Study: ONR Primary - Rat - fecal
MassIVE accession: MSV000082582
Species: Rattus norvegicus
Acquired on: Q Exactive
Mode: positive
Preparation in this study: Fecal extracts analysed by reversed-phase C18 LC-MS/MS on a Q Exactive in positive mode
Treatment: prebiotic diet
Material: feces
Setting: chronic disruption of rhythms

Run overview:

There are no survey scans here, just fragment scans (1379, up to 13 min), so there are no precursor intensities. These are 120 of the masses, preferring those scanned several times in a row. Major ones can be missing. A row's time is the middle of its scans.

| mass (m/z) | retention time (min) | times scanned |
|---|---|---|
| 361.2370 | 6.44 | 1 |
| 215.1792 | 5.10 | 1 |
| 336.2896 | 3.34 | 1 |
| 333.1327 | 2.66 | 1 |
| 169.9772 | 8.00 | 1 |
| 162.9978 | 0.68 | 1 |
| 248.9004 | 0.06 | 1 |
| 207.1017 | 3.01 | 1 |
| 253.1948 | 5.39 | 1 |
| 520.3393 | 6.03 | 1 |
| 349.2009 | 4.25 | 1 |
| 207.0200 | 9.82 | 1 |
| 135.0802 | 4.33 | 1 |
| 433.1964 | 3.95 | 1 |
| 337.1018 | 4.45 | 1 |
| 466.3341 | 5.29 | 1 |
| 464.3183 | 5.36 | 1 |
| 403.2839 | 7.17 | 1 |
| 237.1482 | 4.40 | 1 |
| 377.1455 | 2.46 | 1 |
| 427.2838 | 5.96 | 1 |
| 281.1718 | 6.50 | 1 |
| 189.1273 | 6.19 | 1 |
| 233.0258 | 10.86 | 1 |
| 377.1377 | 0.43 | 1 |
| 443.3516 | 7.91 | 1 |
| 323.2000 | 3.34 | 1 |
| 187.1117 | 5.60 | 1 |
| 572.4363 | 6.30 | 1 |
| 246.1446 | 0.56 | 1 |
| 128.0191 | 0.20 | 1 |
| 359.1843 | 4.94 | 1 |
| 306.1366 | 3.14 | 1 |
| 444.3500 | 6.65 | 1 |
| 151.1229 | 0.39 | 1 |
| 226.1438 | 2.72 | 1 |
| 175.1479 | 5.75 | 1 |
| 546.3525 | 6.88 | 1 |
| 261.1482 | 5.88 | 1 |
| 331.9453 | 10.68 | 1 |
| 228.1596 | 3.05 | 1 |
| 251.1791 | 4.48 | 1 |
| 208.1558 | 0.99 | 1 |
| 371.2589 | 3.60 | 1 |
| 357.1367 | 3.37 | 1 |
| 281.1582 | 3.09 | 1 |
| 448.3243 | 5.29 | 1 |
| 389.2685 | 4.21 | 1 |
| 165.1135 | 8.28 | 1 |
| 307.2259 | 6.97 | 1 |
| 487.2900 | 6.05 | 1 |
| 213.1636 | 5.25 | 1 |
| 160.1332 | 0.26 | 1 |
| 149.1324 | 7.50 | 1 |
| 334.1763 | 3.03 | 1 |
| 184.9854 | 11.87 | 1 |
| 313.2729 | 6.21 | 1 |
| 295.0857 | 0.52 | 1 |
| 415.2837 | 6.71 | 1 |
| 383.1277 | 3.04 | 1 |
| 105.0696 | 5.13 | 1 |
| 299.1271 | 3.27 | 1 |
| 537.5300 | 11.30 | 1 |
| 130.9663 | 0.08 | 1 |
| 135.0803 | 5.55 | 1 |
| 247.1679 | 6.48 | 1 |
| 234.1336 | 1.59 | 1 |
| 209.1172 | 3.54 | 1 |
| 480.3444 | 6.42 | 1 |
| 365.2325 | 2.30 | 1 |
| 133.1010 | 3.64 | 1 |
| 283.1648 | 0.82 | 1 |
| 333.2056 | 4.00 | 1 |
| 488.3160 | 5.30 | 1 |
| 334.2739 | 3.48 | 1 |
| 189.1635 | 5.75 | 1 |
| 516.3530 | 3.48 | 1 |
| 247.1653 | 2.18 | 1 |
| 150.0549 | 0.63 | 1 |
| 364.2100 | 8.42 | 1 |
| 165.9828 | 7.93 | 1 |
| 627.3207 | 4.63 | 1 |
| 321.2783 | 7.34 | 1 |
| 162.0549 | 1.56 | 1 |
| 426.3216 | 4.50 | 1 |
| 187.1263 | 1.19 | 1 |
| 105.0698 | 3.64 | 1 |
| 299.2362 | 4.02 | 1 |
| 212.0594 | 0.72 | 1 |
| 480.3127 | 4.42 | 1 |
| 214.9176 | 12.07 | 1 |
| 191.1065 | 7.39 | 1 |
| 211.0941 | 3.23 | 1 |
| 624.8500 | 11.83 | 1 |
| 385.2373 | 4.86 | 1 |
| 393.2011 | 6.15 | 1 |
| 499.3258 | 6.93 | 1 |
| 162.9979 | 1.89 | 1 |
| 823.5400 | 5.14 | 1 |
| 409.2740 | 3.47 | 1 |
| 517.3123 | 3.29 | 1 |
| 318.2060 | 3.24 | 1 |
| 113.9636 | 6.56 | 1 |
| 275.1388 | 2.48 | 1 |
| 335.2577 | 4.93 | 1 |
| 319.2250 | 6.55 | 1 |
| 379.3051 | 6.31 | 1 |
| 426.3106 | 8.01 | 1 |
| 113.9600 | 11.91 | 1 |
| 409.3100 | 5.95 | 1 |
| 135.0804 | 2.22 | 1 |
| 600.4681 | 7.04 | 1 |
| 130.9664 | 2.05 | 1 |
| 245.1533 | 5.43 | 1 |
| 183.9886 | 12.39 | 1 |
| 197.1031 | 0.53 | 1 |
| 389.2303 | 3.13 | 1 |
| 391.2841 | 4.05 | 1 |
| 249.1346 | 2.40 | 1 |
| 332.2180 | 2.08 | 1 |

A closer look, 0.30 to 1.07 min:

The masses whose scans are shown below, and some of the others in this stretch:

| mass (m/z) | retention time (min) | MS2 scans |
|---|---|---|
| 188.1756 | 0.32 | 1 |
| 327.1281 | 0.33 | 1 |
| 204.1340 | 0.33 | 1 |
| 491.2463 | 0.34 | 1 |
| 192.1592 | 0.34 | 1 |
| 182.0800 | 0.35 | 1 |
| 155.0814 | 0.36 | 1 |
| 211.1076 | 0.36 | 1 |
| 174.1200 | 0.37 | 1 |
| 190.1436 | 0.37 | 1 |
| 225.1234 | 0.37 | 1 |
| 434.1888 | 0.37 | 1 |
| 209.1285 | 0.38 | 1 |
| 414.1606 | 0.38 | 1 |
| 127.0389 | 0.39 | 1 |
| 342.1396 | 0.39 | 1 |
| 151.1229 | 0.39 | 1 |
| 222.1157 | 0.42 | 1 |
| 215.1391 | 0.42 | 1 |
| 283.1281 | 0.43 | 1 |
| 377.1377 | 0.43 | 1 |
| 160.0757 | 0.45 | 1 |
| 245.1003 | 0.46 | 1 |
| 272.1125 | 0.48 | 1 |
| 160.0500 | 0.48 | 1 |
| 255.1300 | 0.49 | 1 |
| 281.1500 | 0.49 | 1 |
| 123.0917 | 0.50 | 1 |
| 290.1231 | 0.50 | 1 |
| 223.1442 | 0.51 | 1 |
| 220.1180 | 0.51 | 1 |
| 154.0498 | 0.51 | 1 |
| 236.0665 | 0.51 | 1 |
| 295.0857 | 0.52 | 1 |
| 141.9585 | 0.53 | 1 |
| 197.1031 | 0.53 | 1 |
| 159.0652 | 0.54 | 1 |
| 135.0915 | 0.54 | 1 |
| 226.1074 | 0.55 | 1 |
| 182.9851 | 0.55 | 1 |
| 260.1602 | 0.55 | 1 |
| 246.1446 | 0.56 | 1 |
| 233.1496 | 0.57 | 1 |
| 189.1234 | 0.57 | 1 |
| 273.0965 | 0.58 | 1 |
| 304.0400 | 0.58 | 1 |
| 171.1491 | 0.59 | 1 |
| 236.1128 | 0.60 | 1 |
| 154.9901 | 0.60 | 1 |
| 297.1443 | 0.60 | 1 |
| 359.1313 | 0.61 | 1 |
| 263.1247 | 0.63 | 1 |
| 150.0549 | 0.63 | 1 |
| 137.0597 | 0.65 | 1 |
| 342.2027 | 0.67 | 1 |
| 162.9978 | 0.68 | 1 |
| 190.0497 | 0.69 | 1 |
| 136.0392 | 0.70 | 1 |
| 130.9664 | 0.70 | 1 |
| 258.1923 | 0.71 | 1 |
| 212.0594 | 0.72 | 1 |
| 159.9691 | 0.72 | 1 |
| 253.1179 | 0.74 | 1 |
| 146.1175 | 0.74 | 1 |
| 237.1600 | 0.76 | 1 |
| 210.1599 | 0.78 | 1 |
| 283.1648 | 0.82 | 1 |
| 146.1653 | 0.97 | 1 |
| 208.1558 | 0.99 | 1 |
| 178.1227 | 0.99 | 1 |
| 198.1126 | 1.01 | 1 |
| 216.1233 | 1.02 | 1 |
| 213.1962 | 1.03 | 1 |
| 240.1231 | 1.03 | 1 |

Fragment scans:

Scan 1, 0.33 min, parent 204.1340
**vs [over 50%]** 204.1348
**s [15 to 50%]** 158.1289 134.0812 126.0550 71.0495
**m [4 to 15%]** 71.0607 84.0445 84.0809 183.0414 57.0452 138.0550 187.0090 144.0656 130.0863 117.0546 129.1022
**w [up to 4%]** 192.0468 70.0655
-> Ion C8H18N3O3+, likely [M+H]+ of C8H17N3O3; structure open.
Assigned peaks:
  57.0452 C2H5N2+
  70.0655 C4H8N+
  71.0495 C4H7O+
  71.0607 C3H7N2+
  84.0445 C4H6NO+
  84.0809 C5H10N+
  117.0546 C5H9O3+
  126.0550 C6H8NO2+
  129.1022 C6H13N2O+
  130.0863 C6H12NO2+
  134.0812 C5H12NO3+
  144.0656 C6H10NO3+
  158.1289 C7H16N3O+
  204.1348 precursor
Candidates for C8H17N3O3 [M+H]+, with the chance of each:
  CN=C(NC)NCCCC(O)C(=O)O (in silico), p=20%
  not listed, p=80%

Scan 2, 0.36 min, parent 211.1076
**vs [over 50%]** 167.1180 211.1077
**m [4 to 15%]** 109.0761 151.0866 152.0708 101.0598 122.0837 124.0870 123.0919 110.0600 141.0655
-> Composition C10H15N2O3+; not identified further.
Assigned peaks:
  101.0598 C5H9O2+
  109.0761 C6H9N2+
  110.0600 C6H8NO+
  123.0919 C7H11N2+
  141.0655 C6H9N2O2+
  151.0866 C8H11N2O+
  152.0708 C8H10NO2+
  167.1180 C9H15N2O+
  211.1077 precursor

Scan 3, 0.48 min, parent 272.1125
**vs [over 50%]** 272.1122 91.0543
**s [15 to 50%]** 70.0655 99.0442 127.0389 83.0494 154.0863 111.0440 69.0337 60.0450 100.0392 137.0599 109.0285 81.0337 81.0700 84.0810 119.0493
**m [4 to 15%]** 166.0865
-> Best ion formula, uncertain: C12H18NO6+.
Assigned peaks:
  60.0450 C2H6NO+
  69.0337 C4H5O+
  70.0655 C4H8N+
  81.0337 C5H5O+
  81.0700 C6H9+
  83.0494 C5H7O+
  84.0810 C5H10N+
  91.0543 C7H7+
  99.0442 C5H7O2+
  100.0392 C4H6NO2+
  109.0285 C6H5O2+
  111.0440 C6H7O2+
  119.0493 C8H7O+
  127.0389 C6H7O3+
  137.0599 C8H9O2+
  154.0863 C8H12NO2+
  166.0865 C9H12NO2+
  272.1122 precursor

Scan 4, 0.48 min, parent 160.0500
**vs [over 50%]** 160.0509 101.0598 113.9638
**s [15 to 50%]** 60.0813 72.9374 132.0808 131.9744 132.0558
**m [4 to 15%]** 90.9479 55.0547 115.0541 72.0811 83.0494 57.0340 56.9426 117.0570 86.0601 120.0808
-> Losses from the precursor: CO to 132.0558. Small ions: 132.0558 C7H6N3+, 115.0541 C9H7+, 83.0494 C5H7O+, 57.0340 C3H5O+, 55.0547 C4H7+.

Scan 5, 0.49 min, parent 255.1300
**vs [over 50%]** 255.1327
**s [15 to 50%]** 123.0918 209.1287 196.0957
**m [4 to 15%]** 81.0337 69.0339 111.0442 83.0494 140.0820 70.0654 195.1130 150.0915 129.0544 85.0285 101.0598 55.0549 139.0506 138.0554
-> Small ions: 129.0544 C6H9O3+, 101.0598 C5H9O2+, 85.0285 C4H5O2+, 83.0494 C5H7O+, 70.0654 C4H8N+, 69.0339 C4H5O+, 55.0549 C4H7+. Often a marker: 70.0654 (proline immonium); isomers are possible.

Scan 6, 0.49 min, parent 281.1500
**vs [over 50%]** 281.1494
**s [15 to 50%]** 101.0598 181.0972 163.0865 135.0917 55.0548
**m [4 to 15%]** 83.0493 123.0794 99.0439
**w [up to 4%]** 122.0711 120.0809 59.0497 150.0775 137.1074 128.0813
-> Best ion formula, uncertain: C14H21N2O4+. This ion alone may not settle the call.
Assigned peaks:
  55.0548 C4H7+
  59.0497 C3H7O+
  83.0493 C5H7O+
  99.0439 C5H7O2+
  101.0598 C5H9O2+
  120.0809 C8H10N+
  135.0917 C8H11N2+
  137.1074 C8H13N2+
  163.0865 C9H11N2O+
  181.0972 C9H13N2O2+
  281.1494 precursor

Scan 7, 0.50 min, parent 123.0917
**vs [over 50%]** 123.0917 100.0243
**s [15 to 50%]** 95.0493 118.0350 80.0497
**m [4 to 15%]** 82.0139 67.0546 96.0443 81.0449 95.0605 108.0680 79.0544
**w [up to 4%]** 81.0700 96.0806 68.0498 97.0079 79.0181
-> Best ion formula, uncertain: C7H11N2+. This scan alone may not settle the call.

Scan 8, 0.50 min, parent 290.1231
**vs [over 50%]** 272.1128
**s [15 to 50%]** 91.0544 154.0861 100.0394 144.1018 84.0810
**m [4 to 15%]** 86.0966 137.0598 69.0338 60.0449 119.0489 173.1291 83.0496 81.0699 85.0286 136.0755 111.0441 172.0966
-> Ion C12H20NO7+, likely [M+H]+ of C12H19NO7; structure open.
Assigned peaks:
  60.0449 C2H6NO+
  69.0338 C4H5O+
  81.0699 C6H9+
  83.0496 C5H7O+
  84.0810 C5H10N+
  85.0286 C4H5O2+
  86.0966 C5H12N+
  91.0544 C7H7+
  100.0394 C4H6NO2+
  111.0441 C6H7O2+
  119.0489 C8H7O+
  136.0755 C8H10NO+
  137.0598 C8H9O2+
  144.1018 C7H14NO2+
  154.0861 C8H12NO2+
  172.0966 C8H14NO3+
  272.1128 C12H18NO6+

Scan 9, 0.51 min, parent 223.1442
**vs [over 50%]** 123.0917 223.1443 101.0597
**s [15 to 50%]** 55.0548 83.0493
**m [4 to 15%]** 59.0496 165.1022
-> Best ion formula, uncertain: C12H19N2O2+.
Assigned peaks:
  55.0548 C4H7+
  59.0496 C3H7O+
  83.0493 C5H7O+
  101.0597 C5H9O2+
  123.0917 C7H11N2+
  165.1022 C9H13N2O+
  223.1443 precursor

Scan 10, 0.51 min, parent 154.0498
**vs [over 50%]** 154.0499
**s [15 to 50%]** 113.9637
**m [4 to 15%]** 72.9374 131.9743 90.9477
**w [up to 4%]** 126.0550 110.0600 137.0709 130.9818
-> Likely inorganic or metal-containing ion.

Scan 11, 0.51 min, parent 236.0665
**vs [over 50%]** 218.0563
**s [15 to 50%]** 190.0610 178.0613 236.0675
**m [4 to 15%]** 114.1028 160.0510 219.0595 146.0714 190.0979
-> Ion C10H10N3O4+, likely [M+H]+ of C10H9N3O4; structure open.
Assigned peaks:
  146.0714 C8H8N3+
  160.0510 C8H6N3O+
  178.0613 C8H8N3O2+
  190.0610 C9H8N3O2+
  218.0563 C10H8N3O3+
  236.0675 precursor

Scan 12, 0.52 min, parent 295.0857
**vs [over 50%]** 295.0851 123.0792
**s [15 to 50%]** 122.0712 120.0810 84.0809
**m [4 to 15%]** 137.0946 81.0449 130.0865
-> Ion C12H15N4O3S+, likely [M+H]+ of C12H14N4O3S; structure open.
Assigned peaks:
  81.0449 C4H5N2+
  84.0809 C5H10N+
  120.0810 C8H10N+
  122.0712 C6H8N3+
  123.0792 C6H9N3+•
  130.0865 C6H12NO2+
  137.0946 C7H11N3+•
  295.0851 precursor
Candidates for C12H14N4O3S [M+H]+, with the chance of each:
  Cc1ncc(Cn2c(C)c(CC(=O)O)sc2=O)c(N)n1 (in silico), p=13%
  not listed, p=87%

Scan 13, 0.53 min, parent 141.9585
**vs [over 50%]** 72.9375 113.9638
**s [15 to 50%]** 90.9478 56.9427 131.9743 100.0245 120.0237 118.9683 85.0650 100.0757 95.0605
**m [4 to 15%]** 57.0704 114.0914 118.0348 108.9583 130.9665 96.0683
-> Likely inorganic or metal-containing ion.

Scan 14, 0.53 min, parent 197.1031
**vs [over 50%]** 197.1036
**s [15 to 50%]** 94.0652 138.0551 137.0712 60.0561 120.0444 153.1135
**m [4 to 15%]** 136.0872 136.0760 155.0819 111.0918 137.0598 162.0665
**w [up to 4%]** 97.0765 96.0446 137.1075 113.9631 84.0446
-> Best ion formula, uncertain: C8H13N4O2+.
Assigned peaks:
  84.0446 C4H6NO+
  94.0652 C6H8N+
  96.0446 C5H6NO+
  97.0765 C5H9N2+
  111.0918 C6H11N2+
  120.0444 C7H6NO+
  136.0872 C7H10N3+
  137.0712 C7H9N2O+
  138.0551 C7H8NO2+
  153.1135 C7H13N4+
  155.0819 C7H11N2O2+
  162.0665 C8H8N3O+
  197.1036 precursor

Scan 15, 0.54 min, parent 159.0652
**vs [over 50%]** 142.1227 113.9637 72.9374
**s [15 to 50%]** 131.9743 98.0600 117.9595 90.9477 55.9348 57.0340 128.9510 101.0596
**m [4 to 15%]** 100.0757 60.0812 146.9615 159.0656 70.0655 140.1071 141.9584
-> Small ions: 101.0596 C5H9O2+, 98.0600 C5H8NO+, 57.0340 C3H5O+.

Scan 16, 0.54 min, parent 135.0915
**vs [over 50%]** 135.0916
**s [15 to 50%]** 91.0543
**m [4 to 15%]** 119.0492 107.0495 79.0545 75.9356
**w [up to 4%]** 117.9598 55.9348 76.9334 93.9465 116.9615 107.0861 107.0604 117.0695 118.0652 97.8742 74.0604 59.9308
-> Composition C8H11N2+; not identified further.
Assigned peaks:
  79.0545 C6H7+
  91.0543 C7H7+
  107.0604 C6H7N2+
  118.0652 C8H8N+
  135.0916 precursor

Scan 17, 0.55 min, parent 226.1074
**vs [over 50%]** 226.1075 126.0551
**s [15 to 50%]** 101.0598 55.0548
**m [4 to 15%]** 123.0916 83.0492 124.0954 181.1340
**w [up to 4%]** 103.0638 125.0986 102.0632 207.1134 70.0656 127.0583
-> Ion C11H16NO4+, likely [M+H]+ of C11H15NO4; structure open.
Assigned peaks:
  55.0548 C4H7+
  70.0656 C4H8N+
  83.0492 C5H7O+
  101.0598 C5H9O2+
  126.0551 C6H8NO2+
  226.1075 precursor
Candidates for C11H15NO4 [M+H]+, with the chance of each:
  5-(3-hydroxy-2-methyl-4-oxo-1-pyridinyl)pentanoic acid, Cc1c(O)c(=O)ccn1CCCCC(=O)O, p=9%
  Cc1cc(O)cc(=O)n1CCCCC(=O)O (in silico), p=5%
  not listed, p=86%

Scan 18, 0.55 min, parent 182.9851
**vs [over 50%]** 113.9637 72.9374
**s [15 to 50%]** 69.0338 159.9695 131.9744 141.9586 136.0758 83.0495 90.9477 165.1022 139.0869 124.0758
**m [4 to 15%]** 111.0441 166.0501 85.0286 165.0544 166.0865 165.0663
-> Probably not a sample metabolite as such: iron adduct ion, FeC5H7N2O2+.

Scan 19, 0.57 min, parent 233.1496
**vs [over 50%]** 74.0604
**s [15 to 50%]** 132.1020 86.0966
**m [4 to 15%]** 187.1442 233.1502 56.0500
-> Ion C10H21N2O4+, likely [M+H]+ of C10H20N2O4; structure open. Likely class: Carboxylic acids and derivatives.
Assigned peaks:
  56.0500 C3H6N+
  74.0604 C3H8NO+
  86.0966 C5H12N+
  132.1020 C6H14NO2+
  187.1442 C9H19N2O2+
  233.1502 precursor

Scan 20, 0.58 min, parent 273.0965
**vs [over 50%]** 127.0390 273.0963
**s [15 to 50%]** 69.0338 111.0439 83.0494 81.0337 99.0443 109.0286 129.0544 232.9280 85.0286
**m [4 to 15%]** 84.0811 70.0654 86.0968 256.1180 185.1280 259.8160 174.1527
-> Composition C12H17O7+; not identified further. This scan alone may not settle the call.
Assigned peaks:
  69.0338 C4H5O+
  81.0337 C5H5O+
  83.0494 C5H7O+
  85.0286 C4H5O2+
  99.0443 C5H7O2+
  109.0286 C6H5O2+
  111.0439 C6H7O2+
  127.0390 C6H7O3+
  129.0544 C6H9O3+
  273.0963 precursor

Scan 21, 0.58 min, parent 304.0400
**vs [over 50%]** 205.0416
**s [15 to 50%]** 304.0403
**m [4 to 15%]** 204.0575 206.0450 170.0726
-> Probably not a sample metabolite as such: calcium adduct ion, CaC17H12O3+.

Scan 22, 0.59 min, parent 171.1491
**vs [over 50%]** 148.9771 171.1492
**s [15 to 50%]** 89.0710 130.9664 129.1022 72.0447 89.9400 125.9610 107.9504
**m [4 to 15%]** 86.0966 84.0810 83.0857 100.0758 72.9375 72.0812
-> Best ion formula, uncertain: C9H19N2O+. Some main peaks are unassigned, so the spectrum may be mixed.

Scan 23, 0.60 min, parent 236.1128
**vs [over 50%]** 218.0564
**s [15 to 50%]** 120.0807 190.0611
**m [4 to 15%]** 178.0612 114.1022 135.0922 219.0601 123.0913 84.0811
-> Best ion formula, uncertain: C9H18NO6+. This scan alone may not settle the call. Some main peaks are unassigned, so the spectrum may be mixed.

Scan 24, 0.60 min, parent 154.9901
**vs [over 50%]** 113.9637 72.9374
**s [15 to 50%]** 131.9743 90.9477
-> Likely inorganic or metal-containing ion.

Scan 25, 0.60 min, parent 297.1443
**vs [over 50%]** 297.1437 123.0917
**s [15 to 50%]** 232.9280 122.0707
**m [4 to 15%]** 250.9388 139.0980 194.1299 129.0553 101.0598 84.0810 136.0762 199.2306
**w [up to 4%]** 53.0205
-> Best ion formula, uncertain: C14H21N2O5+. This ion alone may not settle the call.
Assigned peaks:
  84.0810 C5H10N+
  101.0598 C5H9O2+
  123.0917 C7H11N2+
  129.0553 C6H9O3+
  136.0762 C8H10NO+
  194.1299 C12H18O2+•
  297.1437 precursor

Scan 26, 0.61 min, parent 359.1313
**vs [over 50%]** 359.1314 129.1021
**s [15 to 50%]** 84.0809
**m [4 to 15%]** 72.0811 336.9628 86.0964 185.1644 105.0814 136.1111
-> Small ions: 129.1021 C6H13N2O+, 86.0964 C5H12N+, 84.0809 C5H10N+, 72.0811 C4H10N+. Often a marker: 84.0809 (lysine or pipecolate immonium); isomers are possible.

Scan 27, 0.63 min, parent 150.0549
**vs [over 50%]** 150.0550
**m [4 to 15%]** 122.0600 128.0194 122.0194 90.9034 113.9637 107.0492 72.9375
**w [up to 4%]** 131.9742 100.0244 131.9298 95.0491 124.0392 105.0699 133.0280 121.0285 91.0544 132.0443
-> Best ion formula, uncertain: C8H8NO2+.

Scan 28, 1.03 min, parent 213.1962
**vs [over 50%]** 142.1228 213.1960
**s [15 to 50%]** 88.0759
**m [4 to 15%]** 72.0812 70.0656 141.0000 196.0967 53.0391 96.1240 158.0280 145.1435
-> Ion C12H25N2O+, likely [M+H]+ of C12H24N2O; structure open.
Assigned peaks:
  53.0391 C4H5+
  70.0656 C4H8N+
  72.0812 C4H10N+
  88.0759 C4H10NO+
  142.1228 C8H16NO+
  213.1960 precursor

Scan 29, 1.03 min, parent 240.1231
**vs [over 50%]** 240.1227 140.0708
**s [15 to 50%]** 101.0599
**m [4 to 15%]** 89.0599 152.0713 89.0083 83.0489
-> Best ion formula, uncertain: C12H18NO4+.
Assigned peaks:
  83.0489 C5H7O+
  89.0599 C4H9O2+
  101.0599 C5H9O2+
  140.0708 C7H10NO2+
  152.0713 C8H10NO2+
  240.1227 precursor

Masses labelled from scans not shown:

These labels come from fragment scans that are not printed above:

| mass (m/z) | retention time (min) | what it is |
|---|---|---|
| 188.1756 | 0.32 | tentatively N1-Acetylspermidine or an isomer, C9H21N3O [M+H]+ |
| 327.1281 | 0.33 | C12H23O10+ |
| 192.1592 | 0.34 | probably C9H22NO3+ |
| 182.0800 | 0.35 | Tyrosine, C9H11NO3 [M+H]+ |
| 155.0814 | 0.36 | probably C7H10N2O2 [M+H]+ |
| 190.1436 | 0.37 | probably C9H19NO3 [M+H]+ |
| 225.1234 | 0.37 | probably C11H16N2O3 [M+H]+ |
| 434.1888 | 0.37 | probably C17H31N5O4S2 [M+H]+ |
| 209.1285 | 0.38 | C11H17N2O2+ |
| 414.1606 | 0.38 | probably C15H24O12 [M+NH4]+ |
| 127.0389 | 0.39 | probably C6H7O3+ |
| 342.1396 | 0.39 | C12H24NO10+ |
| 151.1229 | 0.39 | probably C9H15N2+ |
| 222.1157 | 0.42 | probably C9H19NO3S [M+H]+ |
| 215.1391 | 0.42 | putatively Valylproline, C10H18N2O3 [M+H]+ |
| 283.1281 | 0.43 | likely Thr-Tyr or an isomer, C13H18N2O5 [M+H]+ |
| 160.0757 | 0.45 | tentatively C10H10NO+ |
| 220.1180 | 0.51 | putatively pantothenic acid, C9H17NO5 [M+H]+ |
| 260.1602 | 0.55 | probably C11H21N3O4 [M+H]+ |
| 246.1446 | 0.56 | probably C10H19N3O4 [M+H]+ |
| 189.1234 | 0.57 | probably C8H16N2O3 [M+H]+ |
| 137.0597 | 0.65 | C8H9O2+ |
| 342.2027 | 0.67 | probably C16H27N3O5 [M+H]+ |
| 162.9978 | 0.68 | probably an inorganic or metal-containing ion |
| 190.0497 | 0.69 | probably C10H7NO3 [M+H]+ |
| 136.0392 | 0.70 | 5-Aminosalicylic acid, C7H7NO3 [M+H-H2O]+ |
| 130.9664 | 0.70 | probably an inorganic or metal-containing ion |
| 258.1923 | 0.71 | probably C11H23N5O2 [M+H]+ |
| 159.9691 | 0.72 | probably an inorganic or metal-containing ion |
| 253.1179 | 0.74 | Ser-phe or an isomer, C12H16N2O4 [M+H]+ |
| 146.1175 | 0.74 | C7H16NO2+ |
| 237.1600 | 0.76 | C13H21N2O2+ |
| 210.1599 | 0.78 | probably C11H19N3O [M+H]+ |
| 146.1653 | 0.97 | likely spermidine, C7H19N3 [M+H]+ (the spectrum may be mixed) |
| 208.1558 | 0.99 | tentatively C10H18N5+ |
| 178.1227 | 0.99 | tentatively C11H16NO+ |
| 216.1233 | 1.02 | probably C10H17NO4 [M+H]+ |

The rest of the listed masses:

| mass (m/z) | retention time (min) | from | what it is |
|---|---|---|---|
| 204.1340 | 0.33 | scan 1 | probably C8H17N3O3 [M+H]+ |
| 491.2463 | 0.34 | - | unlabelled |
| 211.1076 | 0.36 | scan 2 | C10H15N2O3+ |
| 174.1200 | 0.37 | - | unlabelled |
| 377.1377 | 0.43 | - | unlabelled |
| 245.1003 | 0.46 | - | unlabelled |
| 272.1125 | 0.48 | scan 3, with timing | probably [M+H-H2O]+ of the molecule that gives 290.1231 (C12H19NO7) |
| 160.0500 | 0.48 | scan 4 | unlabelled |
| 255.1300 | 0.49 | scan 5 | unlabelled |
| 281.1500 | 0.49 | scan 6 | tentatively C14H21N2O4+ |
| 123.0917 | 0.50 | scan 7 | tentatively C7H11N2+ |
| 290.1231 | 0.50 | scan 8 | probably C12H19NO7 [M+H]+ |
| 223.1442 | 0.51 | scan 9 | tentatively C12H19N2O2+ |
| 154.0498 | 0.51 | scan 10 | probably an inorganic or metal-containing ion |
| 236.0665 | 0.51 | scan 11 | probably C10H9N3O4 [M+H]+ |
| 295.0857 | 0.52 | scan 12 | probably C12H14N4O3S [M+H]+ |
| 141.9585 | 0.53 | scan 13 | probably an inorganic or metal-containing ion |
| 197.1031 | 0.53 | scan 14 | tentatively C8H13N4O2+ |
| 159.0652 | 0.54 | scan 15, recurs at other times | unlabelled (perhaps background, or a peak's tail) |
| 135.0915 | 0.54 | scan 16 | C8H11N2+ |
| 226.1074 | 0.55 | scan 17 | probably C11H15NO4 [M+H]+ |
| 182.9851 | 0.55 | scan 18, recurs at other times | probably an iron adduct ion (perhaps background, or a peak's tail) |
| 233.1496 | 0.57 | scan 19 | probably C10H20N2O4 [M+H]+ |
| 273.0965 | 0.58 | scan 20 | probably C12H17O7+ |
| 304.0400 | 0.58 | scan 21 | probably a calcium adduct ion |
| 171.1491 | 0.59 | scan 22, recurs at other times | tentatively C9H19N2O+ (the spectrum may be mixed) (perhaps background, or a peak's tail) |
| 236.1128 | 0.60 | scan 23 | tentatively C9H18NO6+ (the spectrum may be mixed) |
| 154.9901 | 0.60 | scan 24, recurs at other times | probably an inorganic or metal-containing ion (perhaps background, or a peak's tail) |
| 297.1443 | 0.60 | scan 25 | tentatively C14H21N2O5+ |
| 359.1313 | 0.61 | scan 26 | unlabelled |
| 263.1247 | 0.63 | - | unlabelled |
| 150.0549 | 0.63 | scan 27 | tentatively C8H8NO2+ |
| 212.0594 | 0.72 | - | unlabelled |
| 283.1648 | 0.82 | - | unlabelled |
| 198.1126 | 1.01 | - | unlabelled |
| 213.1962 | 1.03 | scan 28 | probably C12H24N2O [M+H]+ |
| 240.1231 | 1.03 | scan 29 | tentatively C12H18NO4+ |

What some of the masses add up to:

- At 0.50 min, 2 masses probably come from one molecule, C12H19NO7: 290.1231 [M+H]+ and 272.1125 [M+H-H2O]+.